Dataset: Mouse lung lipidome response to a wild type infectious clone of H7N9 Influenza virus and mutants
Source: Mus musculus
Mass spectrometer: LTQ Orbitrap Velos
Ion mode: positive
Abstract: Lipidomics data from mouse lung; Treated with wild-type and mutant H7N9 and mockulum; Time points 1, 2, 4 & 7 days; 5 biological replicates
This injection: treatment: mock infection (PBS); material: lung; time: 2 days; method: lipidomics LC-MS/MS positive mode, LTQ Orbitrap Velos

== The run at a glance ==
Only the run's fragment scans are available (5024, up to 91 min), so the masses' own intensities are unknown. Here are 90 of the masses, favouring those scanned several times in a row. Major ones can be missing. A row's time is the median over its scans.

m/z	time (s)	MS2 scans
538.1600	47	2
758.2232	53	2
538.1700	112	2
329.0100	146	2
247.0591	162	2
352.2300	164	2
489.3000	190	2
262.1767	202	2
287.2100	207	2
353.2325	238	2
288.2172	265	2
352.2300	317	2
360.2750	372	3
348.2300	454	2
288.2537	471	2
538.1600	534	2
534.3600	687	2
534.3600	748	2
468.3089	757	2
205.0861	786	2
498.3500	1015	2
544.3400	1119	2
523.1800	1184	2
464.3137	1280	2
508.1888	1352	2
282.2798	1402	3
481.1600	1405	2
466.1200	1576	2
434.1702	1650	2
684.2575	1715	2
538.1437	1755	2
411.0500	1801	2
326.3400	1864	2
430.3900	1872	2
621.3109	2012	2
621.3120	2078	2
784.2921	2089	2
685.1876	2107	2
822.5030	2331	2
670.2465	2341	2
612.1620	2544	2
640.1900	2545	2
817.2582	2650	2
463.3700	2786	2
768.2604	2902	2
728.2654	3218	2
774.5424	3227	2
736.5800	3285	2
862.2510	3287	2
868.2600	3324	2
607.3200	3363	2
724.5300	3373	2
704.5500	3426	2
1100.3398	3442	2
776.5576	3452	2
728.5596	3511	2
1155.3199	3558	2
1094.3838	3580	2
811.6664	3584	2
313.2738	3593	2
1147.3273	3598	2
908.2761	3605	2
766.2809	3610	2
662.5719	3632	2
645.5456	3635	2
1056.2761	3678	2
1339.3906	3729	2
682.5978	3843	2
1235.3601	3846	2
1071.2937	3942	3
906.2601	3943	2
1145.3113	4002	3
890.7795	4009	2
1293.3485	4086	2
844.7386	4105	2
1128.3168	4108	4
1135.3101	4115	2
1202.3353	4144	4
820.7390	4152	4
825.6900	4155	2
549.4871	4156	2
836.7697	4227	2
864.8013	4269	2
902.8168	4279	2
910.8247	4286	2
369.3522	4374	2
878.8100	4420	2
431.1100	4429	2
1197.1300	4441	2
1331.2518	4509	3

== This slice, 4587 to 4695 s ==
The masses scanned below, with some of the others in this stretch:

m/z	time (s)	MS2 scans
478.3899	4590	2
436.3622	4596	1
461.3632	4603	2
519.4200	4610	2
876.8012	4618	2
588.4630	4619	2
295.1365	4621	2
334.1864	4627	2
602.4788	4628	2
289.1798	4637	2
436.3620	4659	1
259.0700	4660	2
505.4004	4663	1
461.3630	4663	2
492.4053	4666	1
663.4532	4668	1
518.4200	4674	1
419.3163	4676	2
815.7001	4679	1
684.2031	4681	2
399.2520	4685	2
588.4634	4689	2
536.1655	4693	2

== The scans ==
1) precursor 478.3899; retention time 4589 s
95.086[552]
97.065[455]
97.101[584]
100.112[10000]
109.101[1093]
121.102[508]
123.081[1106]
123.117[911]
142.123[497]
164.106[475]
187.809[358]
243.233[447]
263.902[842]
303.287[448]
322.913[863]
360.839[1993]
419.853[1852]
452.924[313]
Ion formula probably C29H52NO4+. This ion alone may not settle the call.
Fragment ions: 243.233 C15H31O2+; 123.117 C9H15+; 123.081 C8H11O+; 121.102 C9H13+; 109.101 C8H13+; 97.101 C7H13+; 97.065 C6H9O+; 95.086 C7H11+

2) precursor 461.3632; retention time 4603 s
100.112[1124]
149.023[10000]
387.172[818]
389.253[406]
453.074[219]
Likely formula C29H48O4 ([M+H]+, ion C29H49O4+). Likely class: Benzene and substituted derivatives.
Possible structures for C29H48O4 [M+H]+ (probability): 16% 1-O-decyl 2-O-undecyl benzene-1,2-dicarboxylate, CCCCCCCCCCCOC(=O)c1ccccc1C(=O)OCCCCCCCCCC; 10% 2-henicosoxycarbonylbenzoic acid, CCCCCCCCCCCCCCCCCCCCCOC(=O)c1ccccc1C(=O)O; 3% 2-O-heptan-2-yl 1-O-tetradecyl benzene-1,2-dicarboxylate, CCCCCCCCCCCCCCOC(=O)c1ccccc1C(=O)OC(C)CCCCC; 71% none of these
Fragment ions: 149.023 C8H5O3+

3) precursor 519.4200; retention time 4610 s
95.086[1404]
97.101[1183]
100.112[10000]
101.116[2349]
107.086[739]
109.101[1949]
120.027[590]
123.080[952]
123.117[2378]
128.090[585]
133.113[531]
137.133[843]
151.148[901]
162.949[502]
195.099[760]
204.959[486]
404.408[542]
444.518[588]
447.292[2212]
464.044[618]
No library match. Formula: undetermined. Fragments with one fitting formula: 151.148 C11H19+, 137.133 C10H17+, 123.117 C9H15+, 123.080 C8H11O+, 109.101 C8H13+, 100.112 C6H14N+, 97.101 C7H13+, 95.086 C7H11+.

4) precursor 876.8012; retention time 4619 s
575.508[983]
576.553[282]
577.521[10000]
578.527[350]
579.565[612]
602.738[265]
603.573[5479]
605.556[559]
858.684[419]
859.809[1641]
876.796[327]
Ion formula probably C55H106NO6+.
Fragment ions: 876.796 C55H106NO6+ precursor; 603.573 C40H75O3+; 577.521 C37H69O4+

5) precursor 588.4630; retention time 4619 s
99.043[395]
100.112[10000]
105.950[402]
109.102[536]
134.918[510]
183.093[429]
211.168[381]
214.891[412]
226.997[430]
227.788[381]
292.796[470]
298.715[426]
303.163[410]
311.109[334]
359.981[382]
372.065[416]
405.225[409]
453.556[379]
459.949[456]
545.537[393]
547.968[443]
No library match. Formula: undetermined. Fragments with one fitting formula: 109.102 C8H13+, 100.112 C6H14N+.

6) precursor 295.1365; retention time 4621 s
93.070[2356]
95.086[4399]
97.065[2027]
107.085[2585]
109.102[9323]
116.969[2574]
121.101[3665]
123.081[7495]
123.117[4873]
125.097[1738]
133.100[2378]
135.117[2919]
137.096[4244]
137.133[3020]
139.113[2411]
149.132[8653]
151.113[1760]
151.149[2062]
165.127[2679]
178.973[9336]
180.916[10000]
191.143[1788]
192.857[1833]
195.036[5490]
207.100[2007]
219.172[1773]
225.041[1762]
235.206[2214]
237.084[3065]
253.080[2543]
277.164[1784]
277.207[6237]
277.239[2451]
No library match. Formula: undetermined. Fragments with one fitting formula: 165.127 C11H17O+, 151.149 C11H19+, 151.113 C10H15O+, 149.132 C11H17+, 135.117 C10H15+, 125.097 C8H13O+, 123.117 C9H15+, 123.081 C8H11O+, 121.101 C9H13+, 109.102 C8H13+, 107.085 C8H11+, 97.065 C6H9O+, 95.086 C7H11+, 93.070 C7H9+.

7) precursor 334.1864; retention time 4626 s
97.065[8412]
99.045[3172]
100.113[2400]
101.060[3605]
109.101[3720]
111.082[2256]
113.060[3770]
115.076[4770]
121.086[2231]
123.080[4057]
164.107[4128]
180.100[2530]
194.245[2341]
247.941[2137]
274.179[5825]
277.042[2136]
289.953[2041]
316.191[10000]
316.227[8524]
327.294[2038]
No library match. Formula: undetermined. Fragments with one fitting formula: 121.086 C5H13O3+, 115.076 C6H11O2+, 113.060 C6H9O2+, 109.101 C8H13+, 101.060 C5H9O2+, 100.113 C6H14N+, 99.045 C5H7O2+, 97.065 C6H9O+.

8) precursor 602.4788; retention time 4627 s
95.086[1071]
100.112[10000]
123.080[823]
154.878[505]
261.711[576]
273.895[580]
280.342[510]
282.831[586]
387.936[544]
Ion formula probably C37H64NO5+. This scan alone may not settle the call.
Possible structures for C37H63NO5 [M+H]+ (probability): 12% COC1CC23COCC(C)(C1OCC(C)(N)C(C)C)C2CCC1C3=CCC2(C)C(C(=O)O)C(C)(C(C)C(C)C)CCC12C; 3% CCC(N)(CC)COC1C(OC)CC23COCC1(C)C2CCC1C3=CCC2(C)C(C(=O)O)C(C)(C(C)C(C)C)CCC12C; 3% COC1CC2(C)COCC3(C4=CCC5(C)C(C(=O)O)C(C)(C(C)C(C)C)CCC5(C)C4CCC23)C1OCC(N)C(C)(C)C; 3% COC1CC23COCC(C)(C1OCC(N)C(C)(C)C)C2CCC1C3=CCC2(C)C(C(=O)O)C(C)(C(C)C(C)C)CCC12C; 3% COC1CC2(C)COCC3(C4=CCC5(C)C(C(=O)O)C(C)(C(C)C(C)C)CCC5(C)C4CCC23)C1OCC(C)(N)C(C)C; 76% none of these
Fragment ions: 123.080 C8H11O+; 100.112 C6H14N+; 95.086 C7H11+

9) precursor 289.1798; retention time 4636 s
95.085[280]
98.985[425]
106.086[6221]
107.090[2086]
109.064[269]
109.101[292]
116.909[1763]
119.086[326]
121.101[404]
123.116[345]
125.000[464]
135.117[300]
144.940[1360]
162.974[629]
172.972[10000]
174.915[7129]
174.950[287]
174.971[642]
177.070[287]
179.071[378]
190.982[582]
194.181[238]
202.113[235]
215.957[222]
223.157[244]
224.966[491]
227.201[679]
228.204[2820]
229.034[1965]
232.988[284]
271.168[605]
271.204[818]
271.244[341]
Ion formula probably C18H25O3+. This scan alone may not settle the call. Much of the strong signal is not assigned to this ion.

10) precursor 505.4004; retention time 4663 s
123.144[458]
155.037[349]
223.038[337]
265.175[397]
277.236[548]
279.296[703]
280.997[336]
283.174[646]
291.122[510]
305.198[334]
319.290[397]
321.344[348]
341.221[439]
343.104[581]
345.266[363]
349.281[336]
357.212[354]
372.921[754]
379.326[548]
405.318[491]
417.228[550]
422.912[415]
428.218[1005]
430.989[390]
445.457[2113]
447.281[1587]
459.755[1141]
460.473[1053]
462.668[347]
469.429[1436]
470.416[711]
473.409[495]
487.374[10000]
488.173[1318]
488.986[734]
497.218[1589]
Ion formula probably C30H53N2O4+. This scan alone may not settle the call. Much of the strong signal is not assigned to this ion.

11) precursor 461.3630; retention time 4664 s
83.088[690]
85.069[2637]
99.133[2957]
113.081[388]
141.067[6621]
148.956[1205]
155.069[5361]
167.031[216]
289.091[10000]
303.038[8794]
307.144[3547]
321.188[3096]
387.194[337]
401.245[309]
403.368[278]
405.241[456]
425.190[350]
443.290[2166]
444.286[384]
Ion formula C29H49O4+; adduct and structure open. This scan alone may not settle the call. Much of the strong signal is not assigned to this ion.

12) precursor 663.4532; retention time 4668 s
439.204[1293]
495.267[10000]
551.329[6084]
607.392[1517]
Likely Tris(2,4-di-tert-butylphenyl)phosphate, CC(C)(C)c1ccc(OP(=O)(Oc2ccc(C(C)(C)C)cc2C(C)(C)C)Oc2ccc(C(C)(C)C)cc2C(C)(C)C)c(C(C)(C)C)c1 (C42H63O4P, [M+H]+). Likely class: Organic phosphoric acids and derivatives.
Possible structures for C42H63O4P [M+H]+ (probability): 80% Tris(2,4-di-tert-butylphenyl)phosphate, CC(C)(C)c1ccc(OP(=O)(Oc2ccc(C(C)(C)C)cc2C(C)(C)C)Oc2ccc(C(C)(C)C)cc2C(C)(C)C)c(C(C)(C)C)c1; 4% tris(3,5-ditert-butylphenyl) phosphate, CC(C)(C)c1cc(OP(=O)(Oc2cc(C(C)(C)C)cc(C(C)(C)C)c2)Oc2cc(C(C)(C)C)cc(C(C)(C)C)c2)cc(C(C)(C)C)c1; 16% none of these
Fragment ions: 607.392 C38H56O4P+ (C4H8 lost); 551.329 C34H48O4P+; 495.267 C30H40O4P+; 439.204 C26H32O4P+

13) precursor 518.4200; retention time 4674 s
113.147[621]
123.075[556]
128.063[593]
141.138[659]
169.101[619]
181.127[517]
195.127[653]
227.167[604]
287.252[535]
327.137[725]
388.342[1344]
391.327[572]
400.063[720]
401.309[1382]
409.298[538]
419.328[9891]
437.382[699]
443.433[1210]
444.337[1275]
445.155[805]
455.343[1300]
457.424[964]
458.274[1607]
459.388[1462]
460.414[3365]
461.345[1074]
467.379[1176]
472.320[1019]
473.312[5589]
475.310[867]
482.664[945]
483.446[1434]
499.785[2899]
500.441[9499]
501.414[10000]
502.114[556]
Ion formula probably C32H56NO4+.

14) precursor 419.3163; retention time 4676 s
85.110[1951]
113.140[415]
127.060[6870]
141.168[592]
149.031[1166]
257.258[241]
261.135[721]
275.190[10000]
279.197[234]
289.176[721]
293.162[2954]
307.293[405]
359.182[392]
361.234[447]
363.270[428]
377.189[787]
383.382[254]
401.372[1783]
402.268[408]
Ion formula C26H43O4+; adduct and structure open. This scan alone may not settle the call. Much of the strong signal is not assigned to this ion.

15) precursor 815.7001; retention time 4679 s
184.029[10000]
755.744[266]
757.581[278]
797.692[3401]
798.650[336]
Ion formula C47H96N2O6P+; adduct and structure open.
Fragment ions: 797.692 C47H94N2O5P+ (H2O lost); 184.029 C8H9O3P+•

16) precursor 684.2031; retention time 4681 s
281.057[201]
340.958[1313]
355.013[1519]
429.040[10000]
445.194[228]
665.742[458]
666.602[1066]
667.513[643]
Reads as siloxane background ion. This scan alone may not settle the call.

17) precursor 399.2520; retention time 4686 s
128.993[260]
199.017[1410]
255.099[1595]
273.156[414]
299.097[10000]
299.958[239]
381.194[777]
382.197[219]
Ion formula C18H40O7P+; adduct and structure open. This scan alone may not settle the call. Much of the strong signal is not assigned to this ion.

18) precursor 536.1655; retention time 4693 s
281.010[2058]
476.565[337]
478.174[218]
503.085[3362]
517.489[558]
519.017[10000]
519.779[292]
Reads as siloxane background ion. This scan alone may not settle the call.

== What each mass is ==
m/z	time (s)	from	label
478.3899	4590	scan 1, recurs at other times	tentatively C29H52NO4+ (perhaps background, or a peak's tail)
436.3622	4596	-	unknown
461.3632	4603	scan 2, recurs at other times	probably C29H48O4 [M+H]+ (perhaps background, or a peak's tail)
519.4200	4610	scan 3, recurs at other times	unknown (perhaps background, or a peak's tail)
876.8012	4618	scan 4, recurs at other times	tentatively C55H106NO6+ (perhaps background, or a peak's tail)
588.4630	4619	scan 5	unknown
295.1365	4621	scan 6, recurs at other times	unknown (perhaps background, or a peak's tail)
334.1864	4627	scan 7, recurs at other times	unknown (perhaps background, or a peak's tail)
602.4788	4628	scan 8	tentatively C37H64NO5+
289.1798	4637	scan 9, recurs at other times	tentatively C18H25O3+ (the spectrum may be mixed) (perhaps background, or a peak's tail)
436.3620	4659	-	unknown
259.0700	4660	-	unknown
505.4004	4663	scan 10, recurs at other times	tentatively C30H53N2O4+ (the spectrum may be mixed) (perhaps background, or a peak's tail)
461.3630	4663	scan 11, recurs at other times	probably C29H49O4+ (the spectrum may be mixed) (perhaps background, or a peak's tail)
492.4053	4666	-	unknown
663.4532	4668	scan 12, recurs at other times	likely Tris(2,4-di-tert-butylphenyl)phosphate, C42H63O4P [M+H]+, usually a lab contaminant (perhaps background, or a peak's tail)
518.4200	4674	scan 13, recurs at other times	tentatively C32H56NO4+ (perhaps background, or a peak's tail)
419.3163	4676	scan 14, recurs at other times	probably C26H43O4+ (the spectrum may be mixed) (perhaps background, or a peak's tail)
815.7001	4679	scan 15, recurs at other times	C47H96N2O6P+ (perhaps background, or a peak's tail)
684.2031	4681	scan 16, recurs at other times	probably a siloxane background ion (perhaps background, or a peak's tail)
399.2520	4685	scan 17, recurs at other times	probably C18H40O7P+ (the spectrum may be mixed) (perhaps background, or a peak's tail)
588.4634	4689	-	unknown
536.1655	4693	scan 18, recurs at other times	probably a siloxane background ion (perhaps background, or a peak's tail)